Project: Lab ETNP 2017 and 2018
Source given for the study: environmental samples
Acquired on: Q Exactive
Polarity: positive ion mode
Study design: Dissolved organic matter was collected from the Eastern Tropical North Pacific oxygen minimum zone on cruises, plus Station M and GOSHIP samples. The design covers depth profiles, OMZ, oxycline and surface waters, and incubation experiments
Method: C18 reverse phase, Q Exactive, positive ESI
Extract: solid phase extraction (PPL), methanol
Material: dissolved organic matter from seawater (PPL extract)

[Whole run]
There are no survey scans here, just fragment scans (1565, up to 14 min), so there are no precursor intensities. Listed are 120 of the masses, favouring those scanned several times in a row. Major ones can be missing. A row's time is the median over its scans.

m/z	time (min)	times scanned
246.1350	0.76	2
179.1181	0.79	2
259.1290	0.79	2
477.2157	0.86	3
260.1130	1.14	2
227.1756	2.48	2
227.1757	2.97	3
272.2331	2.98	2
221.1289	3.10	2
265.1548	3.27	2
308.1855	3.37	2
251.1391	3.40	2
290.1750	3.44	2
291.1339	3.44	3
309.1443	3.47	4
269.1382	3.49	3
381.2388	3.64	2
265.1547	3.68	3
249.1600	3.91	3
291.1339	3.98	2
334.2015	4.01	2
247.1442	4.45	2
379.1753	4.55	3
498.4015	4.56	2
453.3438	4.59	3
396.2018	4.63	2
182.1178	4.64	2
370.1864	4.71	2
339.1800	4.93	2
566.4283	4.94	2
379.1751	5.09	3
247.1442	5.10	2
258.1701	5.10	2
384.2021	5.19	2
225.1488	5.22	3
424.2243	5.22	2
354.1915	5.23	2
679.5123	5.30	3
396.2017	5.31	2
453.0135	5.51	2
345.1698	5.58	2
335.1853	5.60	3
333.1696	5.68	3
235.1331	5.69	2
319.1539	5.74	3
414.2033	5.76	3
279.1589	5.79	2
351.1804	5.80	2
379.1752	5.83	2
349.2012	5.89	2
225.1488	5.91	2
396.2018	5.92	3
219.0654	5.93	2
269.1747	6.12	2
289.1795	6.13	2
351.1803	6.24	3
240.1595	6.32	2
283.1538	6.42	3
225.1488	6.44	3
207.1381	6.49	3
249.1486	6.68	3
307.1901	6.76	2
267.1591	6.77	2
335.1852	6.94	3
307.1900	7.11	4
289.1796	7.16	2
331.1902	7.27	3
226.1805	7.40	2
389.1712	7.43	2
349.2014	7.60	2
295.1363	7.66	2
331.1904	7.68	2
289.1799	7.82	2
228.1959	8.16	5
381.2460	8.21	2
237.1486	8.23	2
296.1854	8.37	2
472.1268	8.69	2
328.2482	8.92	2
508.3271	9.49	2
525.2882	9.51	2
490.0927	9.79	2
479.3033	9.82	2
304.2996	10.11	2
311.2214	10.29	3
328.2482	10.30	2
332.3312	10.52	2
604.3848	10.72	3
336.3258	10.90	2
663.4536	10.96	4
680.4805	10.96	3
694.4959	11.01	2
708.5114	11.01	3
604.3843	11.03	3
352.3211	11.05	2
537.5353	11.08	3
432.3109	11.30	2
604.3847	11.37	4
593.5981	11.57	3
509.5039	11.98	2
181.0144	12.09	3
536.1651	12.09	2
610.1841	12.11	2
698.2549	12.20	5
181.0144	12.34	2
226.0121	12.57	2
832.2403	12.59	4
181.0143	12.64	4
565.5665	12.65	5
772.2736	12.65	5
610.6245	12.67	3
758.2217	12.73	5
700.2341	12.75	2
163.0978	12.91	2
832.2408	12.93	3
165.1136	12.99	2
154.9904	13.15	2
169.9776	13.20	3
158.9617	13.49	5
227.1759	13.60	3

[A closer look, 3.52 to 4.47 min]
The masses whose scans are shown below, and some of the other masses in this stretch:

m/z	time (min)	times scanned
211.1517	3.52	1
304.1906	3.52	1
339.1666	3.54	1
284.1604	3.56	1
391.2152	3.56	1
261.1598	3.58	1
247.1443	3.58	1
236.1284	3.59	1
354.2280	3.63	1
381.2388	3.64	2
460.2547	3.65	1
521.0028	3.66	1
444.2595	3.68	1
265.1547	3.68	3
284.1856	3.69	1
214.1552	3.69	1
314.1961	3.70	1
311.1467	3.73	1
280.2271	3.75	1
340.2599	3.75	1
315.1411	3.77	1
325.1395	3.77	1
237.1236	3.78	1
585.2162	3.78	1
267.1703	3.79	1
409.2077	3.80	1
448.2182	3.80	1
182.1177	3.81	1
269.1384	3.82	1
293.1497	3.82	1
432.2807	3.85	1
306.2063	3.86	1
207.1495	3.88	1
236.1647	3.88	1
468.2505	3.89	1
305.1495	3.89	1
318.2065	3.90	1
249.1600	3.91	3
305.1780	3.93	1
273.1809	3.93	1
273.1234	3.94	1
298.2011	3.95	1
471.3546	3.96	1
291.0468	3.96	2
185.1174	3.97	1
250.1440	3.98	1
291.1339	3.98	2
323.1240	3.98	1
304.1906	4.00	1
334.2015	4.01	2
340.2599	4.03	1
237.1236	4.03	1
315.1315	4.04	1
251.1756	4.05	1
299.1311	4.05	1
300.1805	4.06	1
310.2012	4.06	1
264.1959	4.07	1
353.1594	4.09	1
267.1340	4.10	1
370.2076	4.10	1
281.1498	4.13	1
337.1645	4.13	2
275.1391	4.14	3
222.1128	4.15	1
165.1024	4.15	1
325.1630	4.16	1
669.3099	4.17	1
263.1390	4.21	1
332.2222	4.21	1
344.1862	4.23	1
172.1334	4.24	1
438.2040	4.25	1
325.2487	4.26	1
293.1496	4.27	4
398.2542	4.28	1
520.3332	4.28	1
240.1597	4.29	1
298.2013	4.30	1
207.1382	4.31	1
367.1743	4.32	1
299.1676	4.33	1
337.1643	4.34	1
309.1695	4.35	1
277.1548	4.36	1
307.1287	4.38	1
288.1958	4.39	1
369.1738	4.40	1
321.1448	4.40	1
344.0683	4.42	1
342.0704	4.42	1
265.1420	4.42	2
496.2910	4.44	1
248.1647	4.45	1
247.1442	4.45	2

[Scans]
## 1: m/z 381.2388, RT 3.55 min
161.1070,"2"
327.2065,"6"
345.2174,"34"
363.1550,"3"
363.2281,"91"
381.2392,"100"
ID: Ion formula C20H33N2O5+; adduct and structure open.
Assigned peaks: 327.2065: C20H27N2O2+ (3 H2O lost) | 345.2174: C20H29N2O3+ (2 H2O lost) | 363.2281: C20H31N2O4+ (H2O lost) | 381.2392: precursor

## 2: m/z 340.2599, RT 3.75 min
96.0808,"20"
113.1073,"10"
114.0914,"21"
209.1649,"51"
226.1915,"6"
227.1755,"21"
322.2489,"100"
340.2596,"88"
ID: Likely O=C1CCCCCNC(=O)CCCCCNC(=O)CCCCCN1 (C18H33N3O3, [M+H]+).
Ranked candidates for C18H33N3O3 [M+H]+: O=C1CCCCCNC(=O)CCCCCNC(=O)CCCCCN1: 75% | something else: 25%
Assigned peaks: 96.0808: C6H10N+ | 113.1073: C6H13N2+ | 114.0914: C6H12NO+ | 209.1649: C12H21N2O+ | 226.1915: C12H24N3O+ | 227.1755: C12H23N2O2+ | 322.2489: C18H32N3O2+ (H2O lost) | 340.2596: precursor

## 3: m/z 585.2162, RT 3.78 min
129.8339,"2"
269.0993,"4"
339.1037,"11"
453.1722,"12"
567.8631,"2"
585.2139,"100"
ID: Tentative composition C25H38NaO14+.
Assigned peaks: 269.0993: C11H18NaO6+ | 453.1722: C20H30NaO10+ | 585.2139: precursor

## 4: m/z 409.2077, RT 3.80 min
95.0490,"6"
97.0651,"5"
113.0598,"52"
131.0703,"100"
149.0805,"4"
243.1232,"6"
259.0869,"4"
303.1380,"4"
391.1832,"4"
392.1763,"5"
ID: Formula candidates: C18H33O10+, score 0.37. Fragments with one fitting formula: 131.0703 C6H11O3+, 113.0598 C6H9O2+, 95.0490 C6H7O+.

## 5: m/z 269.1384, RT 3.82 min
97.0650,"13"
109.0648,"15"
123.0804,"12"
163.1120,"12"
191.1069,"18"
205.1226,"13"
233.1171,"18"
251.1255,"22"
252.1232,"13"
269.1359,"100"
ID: Neutral losses: 2 H2O to 233.1171, CH2O2 + H2O to 205.1226, C6H10O4 to 123.0804. Fragments with one fitting formula: 163.1120 C11H15O+, 123.0804 C8H11O+, 109.0648 C7H9O+, 97.0650 C6H9O+.

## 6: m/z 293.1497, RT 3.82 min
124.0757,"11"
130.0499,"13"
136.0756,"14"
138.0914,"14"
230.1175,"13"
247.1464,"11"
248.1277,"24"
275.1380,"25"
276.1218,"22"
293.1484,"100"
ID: C15H21N2O4+; most likely C15H20N2O4 as [M+H]+. No structure assigned.
Ranked candidates for C15H20N2O4 [M+H]+: Bripiodionen, CC(C)C1OC(=C2C(=O)C(CC(N)=O)N=C2O)C=CC1C: 17% | Epiderstatin, CC1CC(C)C(O)=NC1=CC(=O)CC1CC(=O)N=C(O)C1: 9% | something else: 74%
Assigned peaks: 124.0757: C7H10NO+ | 130.0499: C5H8NO3+ | 136.0756: C8H10NO+ | 138.0914: C8H12NO+ | 230.1175: C14H16NO2+ (CH5NO2 lost) | 248.1277: C14H18NO3+ (CH3NO lost) | 293.1484: precursor

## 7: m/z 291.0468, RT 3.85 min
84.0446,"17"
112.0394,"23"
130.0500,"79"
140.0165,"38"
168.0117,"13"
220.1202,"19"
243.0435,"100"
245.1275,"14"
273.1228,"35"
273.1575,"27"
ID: Tentative composition C10H15N2O4S2+.
Assigned peaks: 84.0446: C4H6NO+ | 112.0394: C5H6NO2+ | 130.0500: C5H8NO3+ | 140.0165: C6H6NOS+ | 168.0117: C7H6NO2S+ | 243.0435: C9H11N2O4S+ (CH4S lost)

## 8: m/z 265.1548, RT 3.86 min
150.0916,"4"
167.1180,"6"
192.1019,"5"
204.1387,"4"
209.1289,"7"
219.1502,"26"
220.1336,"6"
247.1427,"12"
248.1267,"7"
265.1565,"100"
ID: Neutral losses: CH3NO to 220.1336, CH2O2 to 219.1502. Fragments with one fitting formula: 167.1180 C9H15N2O+, 150.0916 C9H12NO+.

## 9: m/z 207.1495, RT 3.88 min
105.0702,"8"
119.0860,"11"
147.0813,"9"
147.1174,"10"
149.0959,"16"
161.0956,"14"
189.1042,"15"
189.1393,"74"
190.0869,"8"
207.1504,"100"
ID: C12H19N2O+; most likely C12H18N2O as [M+H]+. No structure assigned.
Assigned peaks: 105.0702: C8H9+ | 119.0860: C9H11+ (C3H8N2O lost) | 147.0813: C10H11O+ (C2H8N2 lost) | 147.1174: C11H15+ (CH4N2O lost) | 149.0959: C10H13O+ (C2H6N2 lost) | 161.0956: C11H13O+ (CH6N2 lost) | 189.1393: C12H17N2+ (H2O lost) | 207.1504: precursor

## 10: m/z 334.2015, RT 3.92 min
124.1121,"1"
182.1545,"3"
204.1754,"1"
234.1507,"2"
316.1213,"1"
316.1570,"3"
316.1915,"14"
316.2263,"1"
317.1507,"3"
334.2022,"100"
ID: C19H28NO4+; most likely C19H27NO4 as [M+H]+. No structure assigned. A better scan would help confirm this.
Ranked candidates for C19H27NO4 [M+H]+: Drotebanol, COc1ccc2c(c1OC)C13CCN(C)C(C2)C1(O)CCC(O)C3: 41% | CON=C1CC2CC3(CC2C1)OOC1(O3)C2CC3CC(C2)CC1C3: 4% | COc1cc2c(cc1OC)C1CCC(CC(C)(C)O)CN1CC2=O: 3% | something else: 52%
Assigned peaks: 124.1121: C8H14N+ | 182.1545: C11H20NO+ | 204.1754: C14H22N+ | 316.1915: C19H26NO3+ (H2O lost) | 334.2022: precursor

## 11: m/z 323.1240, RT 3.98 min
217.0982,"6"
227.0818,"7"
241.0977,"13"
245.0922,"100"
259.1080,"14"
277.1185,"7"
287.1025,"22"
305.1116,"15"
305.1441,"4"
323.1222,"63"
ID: Tentative composition C15H19N2O6+.
Assigned peaks: 227.0818: C13H11N2O2+ | 241.0977: C14H13N2O2+ | 245.0922: C13H13N2O3+ (C2H6O3 lost) | 259.1080: C14H15N2O3+ (CH2O2 + H2O lost) | 277.1185: C14H17N2O4+ (CH2O2 lost) | 287.1025: C15H15N2O4+ (2 H2O lost) | 323.1222: precursor

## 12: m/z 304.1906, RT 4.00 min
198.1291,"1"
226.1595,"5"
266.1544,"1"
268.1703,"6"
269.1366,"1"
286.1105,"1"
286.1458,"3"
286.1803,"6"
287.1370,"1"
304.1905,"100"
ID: Ion formula C18H26NO3+; adduct and structure open. Possibly formed in the source.
Assigned peaks: 226.1595: C16H20N+ (C2H6O3 lost) | 268.1703: C18H22NO+ (2 H2O lost) | 286.1803: C18H24NO2+ (H2O lost) | 304.1905: precursor

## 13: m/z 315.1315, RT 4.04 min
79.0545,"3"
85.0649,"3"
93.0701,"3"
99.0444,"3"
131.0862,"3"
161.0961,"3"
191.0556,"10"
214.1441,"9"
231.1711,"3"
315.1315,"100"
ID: C15H20N2NaO4+; most likely C15H20N2O4 as [M+Na]+. No structure assigned. This ion alone may not settle the call.
Assigned peaks: 79.0545: C6H7+ | 85.0649: C5H9O+ | 93.0701: C7H9+ | 99.0444: C5H7O2+ | 131.0862: C10H11+ | 161.0961: C11H13O+ | 191.0556: C8H10NNaO3+• | 315.1315: precursor

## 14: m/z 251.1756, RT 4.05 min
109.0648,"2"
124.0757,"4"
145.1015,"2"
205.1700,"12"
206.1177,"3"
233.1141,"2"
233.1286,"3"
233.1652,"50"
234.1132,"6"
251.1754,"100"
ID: Ion formula C14H23N2O2+; adduct and structure open.
Assigned peaks: 109.0648: C7H9O+ | 124.0757: C7H10NO+ | 145.1015: C11H13+ | 205.1700: C13H21N2+ (CH2O2 lost) | 206.1177: C12H16NO2+ (C2H7N lost) | 233.1652: C14H21N2O+ (H2O lost) | 251.1754: precursor

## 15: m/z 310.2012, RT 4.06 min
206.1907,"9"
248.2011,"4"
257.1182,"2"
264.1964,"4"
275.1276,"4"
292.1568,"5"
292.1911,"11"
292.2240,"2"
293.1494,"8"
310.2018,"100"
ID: Ion formula C17H28NO4+; adduct and structure open.
Assigned peaks: 206.1907: C14H24N+ | 248.2011: C16H26NO+ (CH2O3 lost) | 264.1964: C16H26NO2+ (CH2O2 lost) | 292.1911: C17H26NO3+ (H2O lost) | 310.2018: precursor

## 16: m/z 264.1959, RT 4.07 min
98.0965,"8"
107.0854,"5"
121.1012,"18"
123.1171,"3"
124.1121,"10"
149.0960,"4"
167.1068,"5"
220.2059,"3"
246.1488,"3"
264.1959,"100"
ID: Ion formula C16H26NO2+; adduct and structure open.
Assigned peaks: 98.0965: C6H12N+ | 107.0854: C8H11+ | 121.1012: C9H13+ | 123.1171: C9H15+ | 124.1121: C8H14N+ | 149.0960: C10H13O+ | 167.1068: C10H15O2+ (C6H11N lost) | 220.2059: C15H26N+ (CO2 lost) | 264.1959: precursor

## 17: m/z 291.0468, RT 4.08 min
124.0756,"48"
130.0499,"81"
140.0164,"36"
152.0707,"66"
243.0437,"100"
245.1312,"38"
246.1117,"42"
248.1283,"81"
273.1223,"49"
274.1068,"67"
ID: Tentative composition C10H15N2O4S2+.
Assigned peaks: 124.0756: C7H10NO+ | 130.0499: C5H8NO3+ | 140.0164: C6H6NOS+ | 152.0707: C8H10NO2+ | 243.0437: C9H11N2O4S+ (CH4S lost)

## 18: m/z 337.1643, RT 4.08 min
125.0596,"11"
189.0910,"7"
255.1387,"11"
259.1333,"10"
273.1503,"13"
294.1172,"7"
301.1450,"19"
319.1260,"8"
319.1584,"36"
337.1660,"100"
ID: Tentative composition C18H25O6+.
Assigned peaks: 125.0596: C7H9O2+ | 189.0910: C12H13O2+ | 255.1387: C17H19O2+ | 259.1333: C16H19O3+ (C2H6O3 lost) | 337.1660: precursor

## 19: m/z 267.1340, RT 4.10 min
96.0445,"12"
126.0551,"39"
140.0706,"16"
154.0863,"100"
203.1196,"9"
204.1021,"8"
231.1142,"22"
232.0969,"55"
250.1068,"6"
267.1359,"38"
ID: Ion formula C13H19N2O4+; adduct and structure open.
Assigned peaks: 96.0445: C5H6NO+ | 126.0551: C6H8NO2+ | 140.0706: C7H10NO2+ | 154.0863: C8H12NO2+ | 204.1021: C12H14NO2+ (CH5NO2 lost) | 232.0969: C13H14NO3+ (H2O + NH3 lost) | 250.1068: C13H16NO4+ (NH3 lost) | 267.1359: precursor

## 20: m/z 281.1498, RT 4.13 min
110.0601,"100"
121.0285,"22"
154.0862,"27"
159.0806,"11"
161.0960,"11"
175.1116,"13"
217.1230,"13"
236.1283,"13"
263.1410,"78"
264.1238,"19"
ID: Neutral losses: NH3 to 264.1238, CH3NO to 236.1283. Fragments with one fitting formula: 154.0862 C8H12NO2+, 110.0601 C6H8NO+.

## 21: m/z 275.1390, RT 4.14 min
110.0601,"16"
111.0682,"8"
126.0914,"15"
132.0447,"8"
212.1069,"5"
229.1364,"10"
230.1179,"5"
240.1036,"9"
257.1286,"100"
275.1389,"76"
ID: Ion formula C15H19N2O3+; adduct and structure open.
Assigned peaks: 110.0601: C6H8NO+ | 126.0914: C7H12NO+ | 132.0447: C8H6NO+ | 212.1069: C14H14NO+ (CH5NO2 lost) | 230.1179: C14H16NO2+ (CH3NO lost) | 257.1286: C15H17N2O2+ (H2O lost) | 275.1389: precursor

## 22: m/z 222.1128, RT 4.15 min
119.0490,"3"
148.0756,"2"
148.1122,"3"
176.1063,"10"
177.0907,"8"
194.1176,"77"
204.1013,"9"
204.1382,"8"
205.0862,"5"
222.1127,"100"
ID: Ion formula C12H16NO3+; adduct and structure open.
Assigned peaks: 119.0490: C8H7O+ | 148.1122: C10H14N+ (C2H2O3 lost) | 176.1063: C11H14NO+ (CH2O2 lost) | 177.0907: C11H13O2+ (CH3NO lost) | 194.1176: C11H16NO2+ (CO lost) | 204.1013: C12H14NO2+ (H2O lost) | 205.0862: C12H13O3+ (NH3 lost) | 222.1127: precursor

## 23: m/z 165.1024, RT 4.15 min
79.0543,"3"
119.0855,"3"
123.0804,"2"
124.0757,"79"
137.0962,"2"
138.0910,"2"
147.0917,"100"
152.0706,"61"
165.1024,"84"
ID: Ion formula C9H13N2O+; adduct and structure open.
Assigned peaks: 124.0757: C7H10NO+ (C2H3N lost) | 147.0917: C9H11N2+ (H2O lost) | 165.1024: precursor

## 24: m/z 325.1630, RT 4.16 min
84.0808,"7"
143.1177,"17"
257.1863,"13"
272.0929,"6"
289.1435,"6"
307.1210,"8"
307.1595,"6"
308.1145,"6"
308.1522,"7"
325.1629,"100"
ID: Fragments with one fitting formula: 143.1177 C7H15N2O+, 84.0808 C5H10N+.

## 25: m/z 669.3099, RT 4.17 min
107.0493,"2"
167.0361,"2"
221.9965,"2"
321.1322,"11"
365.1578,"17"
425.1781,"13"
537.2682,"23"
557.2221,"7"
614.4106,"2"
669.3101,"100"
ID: Neutral losses: C5H8O4 to 537.2682. Fragments with one fitting formula: 107.0493 C7H7O+.

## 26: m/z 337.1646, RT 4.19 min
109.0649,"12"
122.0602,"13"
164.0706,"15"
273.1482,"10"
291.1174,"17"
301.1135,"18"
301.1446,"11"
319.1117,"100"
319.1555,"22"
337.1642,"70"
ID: C18H25O6+; most likely C18H24O6 as [M+H]+. No structure assigned.

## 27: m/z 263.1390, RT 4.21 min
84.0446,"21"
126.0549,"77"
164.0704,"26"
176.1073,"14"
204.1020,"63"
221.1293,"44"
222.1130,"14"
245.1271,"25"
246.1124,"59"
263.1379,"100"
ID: Ion formula C14H19N2O3+; adduct and structure open.
Assigned peaks: 84.0446: C4H6NO+ | 126.0549: C6H8NO2+ | 164.0704: C9H10NO2+ (C5H9NO lost) | 176.1073: C11H14NO+ (C3H5NO2 lost) | 204.1020: C12H14NO2+ (C2H5NO lost) | 221.1293: C12H17N2O2+ (C2H2O lost) | 222.1130: C12H16NO3+ (C2H3N lost) | 246.1124: C14H16NO3+ (NH3 lost) | 263.1379: precursor

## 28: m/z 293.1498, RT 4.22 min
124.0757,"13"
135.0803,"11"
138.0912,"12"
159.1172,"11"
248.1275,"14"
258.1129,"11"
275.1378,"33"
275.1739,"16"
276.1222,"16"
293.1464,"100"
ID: Neutral losses: NH3 to 276.1222, H2O + NH3 to 258.1129, CH3NO to 248.1275. Fragments with one fitting formula: 159.1172 C12H15+, 138.0912 C8H12NO+, 135.0803 C9H11O+, 124.0757 C7H10NO+.

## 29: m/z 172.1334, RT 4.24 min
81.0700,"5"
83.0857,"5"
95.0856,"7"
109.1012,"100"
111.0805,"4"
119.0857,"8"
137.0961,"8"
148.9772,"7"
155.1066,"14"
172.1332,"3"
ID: Ion formula C9H18NO2+; adduct and structure open.
Assigned peaks: 81.0700: C6H9+ (C3H9NO2 lost) | 83.0857: C6H11+ (C3H7NO2 lost) | 95.0856: C7H11+ (C2H7NO2 lost) | 109.1012: C8H13+ (CH5NO2 lost) | 111.0805: C7H11O+ (C2H7NO lost) | 119.0857: C9H11+ (2 H2O + NH3 lost) | 137.0961: C9H13O+ (H2O + NH3 lost) | 155.1066: C9H15O2+ (NH3 lost) | 172.1332: precursor

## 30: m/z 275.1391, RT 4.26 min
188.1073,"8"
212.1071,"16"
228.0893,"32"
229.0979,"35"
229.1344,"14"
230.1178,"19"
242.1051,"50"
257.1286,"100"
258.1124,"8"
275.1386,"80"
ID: C15H19N2O3+; most likely C15H18N2O3 as [M+H]+. No structure assigned.
Assigned peaks: 188.1073: C12H14NO+ (C3H5NO2 lost) | 212.1071: C14H14NO+ (CH5NO2 lost) | 228.0893: C13H12N2O2+• | 229.0979: C13H13N2O2+ (C2H6O lost) | 229.1344: C14H17N2O+ (CH2O2 lost) | 230.1178: C14H16NO2+ (CH3NO lost) | 242.1051: C14H14N2O2+• | 257.1286: C15H17N2O2+ (H2O lost) | 258.1124: C15H16NO3+ (NH3 lost) | 275.1386: precursor

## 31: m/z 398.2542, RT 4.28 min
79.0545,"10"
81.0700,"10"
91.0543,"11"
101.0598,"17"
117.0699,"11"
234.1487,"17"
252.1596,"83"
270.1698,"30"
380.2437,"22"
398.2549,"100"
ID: C21H36NO6+ fits the precursor's mass; [M+H]+ of C21H35NO6. Structure not assigned.
Assigned peaks: 79.0545: C6H7+ | 81.0700: C6H9+ | 91.0543: C7H7+ | 101.0598: C5H9O2+ | 117.0699: C9H9+ | 234.1487: C14H20NO2+ | 252.1596: C14H22NO3+ | 270.1698: C14H24NO4+ | 380.2437: C21H34NO5+ (H2O lost) | 398.2549: precursor

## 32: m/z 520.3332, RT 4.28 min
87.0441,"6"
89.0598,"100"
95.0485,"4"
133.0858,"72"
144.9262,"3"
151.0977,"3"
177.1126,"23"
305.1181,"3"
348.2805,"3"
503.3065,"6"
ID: [M+NH4]+, C22H46O12, OCCOCCOCCOCCOCCOCCOCCOCCOCCOCCOCCO, undecaethylene glycol [level 2].
Assigned peaks: 87.0441: C4H7O2+ | 89.0598: C4H9O2+ from *CCOCCO | 133.0858: C6H13O3+ from *CCOCCOCCO | 177.1126: C8H17O4+ from *CCOCCOCCOCCO | 503.3065: C22H47O12+ (NH3 lost)

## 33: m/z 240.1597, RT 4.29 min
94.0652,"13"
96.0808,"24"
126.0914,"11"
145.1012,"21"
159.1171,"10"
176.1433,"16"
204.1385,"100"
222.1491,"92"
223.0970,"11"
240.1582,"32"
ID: C13H22NO3+; most likely C13H21NO3 as [M+H]+. No structure assigned.
Assigned peaks: 94.0652: C6H8N+ | 96.0808: C6H10N+ | 126.0914: C7H12NO+ | 145.1012: C11H13+ | 159.1171: C12H15+ | 176.1433: C12H18N+ (CH2O2 + H2O lost) | 204.1385: C13H18NO+ (2 H2O lost) | 222.1491: C13H20NO2+ (H2O lost) | 240.1582: precursor

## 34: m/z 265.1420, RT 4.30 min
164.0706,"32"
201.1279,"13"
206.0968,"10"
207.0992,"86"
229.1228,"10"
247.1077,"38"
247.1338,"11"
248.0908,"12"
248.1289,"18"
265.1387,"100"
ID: Not annotated.

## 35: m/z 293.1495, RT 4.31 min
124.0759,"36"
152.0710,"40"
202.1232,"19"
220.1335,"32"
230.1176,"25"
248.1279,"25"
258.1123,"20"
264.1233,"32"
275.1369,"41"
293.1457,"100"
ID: Neutral losses: H2O + NH3 to 258.1123, CH3NO to 248.1279. Fragments with one fitting formula: 152.0710 C8H10NO2+, 124.0759 C7H10NO+.

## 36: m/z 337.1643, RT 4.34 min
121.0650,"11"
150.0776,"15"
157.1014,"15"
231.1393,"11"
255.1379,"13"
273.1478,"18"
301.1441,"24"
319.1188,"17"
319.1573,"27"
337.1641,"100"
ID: Tentative composition C18H25O6+.
Assigned peaks: 121.0650: C8H9O+ | 157.1014: C12H13+ | 255.1379: C17H19O2+ | 273.1478: C17H21O3+ (CH2O2 + H2O lost) | 301.1441: C18H21O4+ (2 H2O lost) | 337.1641: precursor

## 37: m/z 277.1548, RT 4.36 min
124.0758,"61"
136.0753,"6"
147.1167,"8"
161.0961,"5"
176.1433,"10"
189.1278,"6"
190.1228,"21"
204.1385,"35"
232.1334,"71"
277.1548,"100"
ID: C15H21N2O3+; most likely C15H20N2O3 as [M+H]+. No structure assigned.
Assigned peaks: 124.0758: C7H10NO+ | 136.0753: C8H10NO+ | 147.1167: C11H15+ | 161.0961: C11H13O+ | 176.1433: C12H18N+ | 189.1278: C13H17O+ (C2H4N2O2 lost) | 190.1228: C12H16NO+ (C3H5NO2 lost) | 204.1385: C13H18NO+ (C2H3NO2 lost) | 232.1334: C14H18NO2+ (CH3NO lost) | 277.1548: precursor

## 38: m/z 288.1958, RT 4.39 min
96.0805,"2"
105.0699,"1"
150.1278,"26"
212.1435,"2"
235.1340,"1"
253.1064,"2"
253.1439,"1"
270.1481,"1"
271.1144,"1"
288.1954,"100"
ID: Ion formula C18H26NO2+; adduct and structure open.
Assigned peaks: 96.0805: C6H10N+ | 150.1278: C10H16N+ | 212.1435: C15H18N+ (C3H8O2 lost) | 288.1954: precursor

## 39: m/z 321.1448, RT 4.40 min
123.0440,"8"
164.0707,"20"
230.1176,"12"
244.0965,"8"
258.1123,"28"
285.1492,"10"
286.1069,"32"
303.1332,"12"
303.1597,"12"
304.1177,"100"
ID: Ion formula C16H21N2O5+; adduct and structure open.
Assigned peaks: 123.0440: C7H7O2+ | 164.0707: C9H10NO2+ | 230.1176: C14H16NO2+ (C2H5NO3 lost) | 244.0965: C14H14NO3+ (C2H7NO2 lost) | 258.1123: C15H16NO3+ (CH5NO2 lost) | 286.1069: C16H16NO4+ (H2O + NH3 lost) | 303.1332: C16H19N2O4+ (H2O lost) | 304.1177: C16H18NO5+ (NH3 lost)

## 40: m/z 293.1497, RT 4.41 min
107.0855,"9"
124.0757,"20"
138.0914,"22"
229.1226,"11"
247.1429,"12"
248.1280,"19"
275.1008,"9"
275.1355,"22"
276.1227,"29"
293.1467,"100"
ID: Neutral losses: NH3 to 276.1227, CH3NO to 248.1280, CH2O2 to 247.1429. Fragments with one fitting formula: 138.0914 C8H12NO+, 124.0757 C7H10NO+, 107.0855 C8H11+.

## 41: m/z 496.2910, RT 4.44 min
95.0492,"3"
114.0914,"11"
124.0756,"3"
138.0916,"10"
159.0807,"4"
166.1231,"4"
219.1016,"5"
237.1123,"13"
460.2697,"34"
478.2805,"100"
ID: Ion formula C26H42NO8+; adduct and structure open.
Assigned peaks: 114.0914: C6H12NO+ | 138.0916: C8H12NO+ | 219.1016: C13H15O3+ | 237.1123: C13H17O4+ | 460.2697: C26H38NO6+ (2 H2O lost) | 478.2805: C26H40NO7+ (H2O lost)

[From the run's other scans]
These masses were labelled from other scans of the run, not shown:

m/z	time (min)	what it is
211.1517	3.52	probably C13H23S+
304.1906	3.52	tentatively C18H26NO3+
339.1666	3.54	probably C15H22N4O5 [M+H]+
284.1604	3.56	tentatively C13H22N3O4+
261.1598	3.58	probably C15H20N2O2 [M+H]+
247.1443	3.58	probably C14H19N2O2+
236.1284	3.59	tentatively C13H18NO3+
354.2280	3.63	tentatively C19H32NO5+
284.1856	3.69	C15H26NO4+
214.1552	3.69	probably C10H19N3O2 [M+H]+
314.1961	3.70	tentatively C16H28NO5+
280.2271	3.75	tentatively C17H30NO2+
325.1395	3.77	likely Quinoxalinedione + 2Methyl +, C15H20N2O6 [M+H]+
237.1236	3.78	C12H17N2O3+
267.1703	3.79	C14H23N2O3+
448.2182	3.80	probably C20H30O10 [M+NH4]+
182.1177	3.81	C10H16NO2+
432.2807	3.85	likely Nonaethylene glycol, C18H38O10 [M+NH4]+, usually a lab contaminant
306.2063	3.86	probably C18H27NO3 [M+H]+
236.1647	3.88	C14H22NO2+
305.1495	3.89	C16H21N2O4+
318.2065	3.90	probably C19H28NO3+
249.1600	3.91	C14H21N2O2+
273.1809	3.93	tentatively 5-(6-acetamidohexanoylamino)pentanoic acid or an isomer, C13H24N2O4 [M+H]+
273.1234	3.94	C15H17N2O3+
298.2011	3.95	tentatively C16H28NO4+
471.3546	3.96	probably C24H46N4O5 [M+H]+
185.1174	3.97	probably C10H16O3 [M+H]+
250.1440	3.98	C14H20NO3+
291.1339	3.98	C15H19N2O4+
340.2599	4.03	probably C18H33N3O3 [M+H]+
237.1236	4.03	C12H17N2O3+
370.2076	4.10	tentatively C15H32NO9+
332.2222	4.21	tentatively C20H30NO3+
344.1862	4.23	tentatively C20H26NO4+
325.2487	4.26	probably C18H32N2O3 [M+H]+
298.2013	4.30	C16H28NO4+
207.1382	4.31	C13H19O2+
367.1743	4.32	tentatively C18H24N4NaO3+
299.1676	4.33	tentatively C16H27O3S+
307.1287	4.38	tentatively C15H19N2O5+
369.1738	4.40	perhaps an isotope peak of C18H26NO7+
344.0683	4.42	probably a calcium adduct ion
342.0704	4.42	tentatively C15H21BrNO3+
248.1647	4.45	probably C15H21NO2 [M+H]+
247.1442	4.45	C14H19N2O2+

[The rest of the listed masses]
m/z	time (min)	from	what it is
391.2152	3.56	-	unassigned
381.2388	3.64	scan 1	C20H33N2O5+
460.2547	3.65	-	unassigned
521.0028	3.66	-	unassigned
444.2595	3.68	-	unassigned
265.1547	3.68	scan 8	unassigned
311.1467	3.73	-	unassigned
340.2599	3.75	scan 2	likely O=C1CCCCCNC(=O)CCCCCNC(=O)CCCCCN1, C18H33N3O3 [M+H]+, usually a lab contaminant
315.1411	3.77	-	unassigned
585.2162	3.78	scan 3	tentatively C25H38NaO14+
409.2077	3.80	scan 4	unassigned
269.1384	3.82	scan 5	unassigned
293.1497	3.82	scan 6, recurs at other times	probably C15H20N2O4 [M+H]+ (perhaps background, or a peak's tail)
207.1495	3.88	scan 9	probably C12H18N2O [M+H]+
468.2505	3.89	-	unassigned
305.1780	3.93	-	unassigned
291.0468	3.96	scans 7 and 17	tentatively C10H15N2O4S2+
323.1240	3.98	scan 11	tentatively C15H19N2O6+
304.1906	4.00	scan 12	C18H26NO3+
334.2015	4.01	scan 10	probably C19H27NO4 [M+H]+
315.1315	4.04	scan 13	probably C15H20N2O4 [M+Na]+
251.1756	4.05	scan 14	C14H23N2O2+
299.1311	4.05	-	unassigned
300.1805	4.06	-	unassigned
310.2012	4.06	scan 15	C17H28NO4+
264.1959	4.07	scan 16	C16H26NO2+
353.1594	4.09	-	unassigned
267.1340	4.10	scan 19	C13H19N2O4+
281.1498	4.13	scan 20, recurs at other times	unassigned (perhaps background, or a peak's tail)
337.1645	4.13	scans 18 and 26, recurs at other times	probably C18H24O6 [M+H]+ (perhaps background, or a peak's tail)
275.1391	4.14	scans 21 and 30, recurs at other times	probably C15H18N2O3 [M+H]+ (perhaps background, or a peak's tail)
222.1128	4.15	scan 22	C12H16NO3+
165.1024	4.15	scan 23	C9H13N2O+
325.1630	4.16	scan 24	unassigned
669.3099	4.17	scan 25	unassigned
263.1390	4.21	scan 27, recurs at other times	C14H19N2O3+ (perhaps background, or a peak's tail)
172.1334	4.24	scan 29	C9H18NO2+
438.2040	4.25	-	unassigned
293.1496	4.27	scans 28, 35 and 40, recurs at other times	unassigned (perhaps background, or a peak's tail)
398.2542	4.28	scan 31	probably C21H35NO6 [M+H]+
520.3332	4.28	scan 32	putatively undecaethylene glycol, C22H46O12 [M+NH4]+, usually a lab contaminant
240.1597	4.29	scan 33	probably C13H21NO3 [M+H]+
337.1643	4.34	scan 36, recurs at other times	tentatively C18H25O6+ (perhaps background, or a peak's tail)
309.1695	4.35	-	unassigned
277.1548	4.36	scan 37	probably C15H20N2O3 [M+H]+
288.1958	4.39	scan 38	C18H26NO2+
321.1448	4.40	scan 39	C16H21N2O5+
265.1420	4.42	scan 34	unassigned
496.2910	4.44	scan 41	C26H42NO8+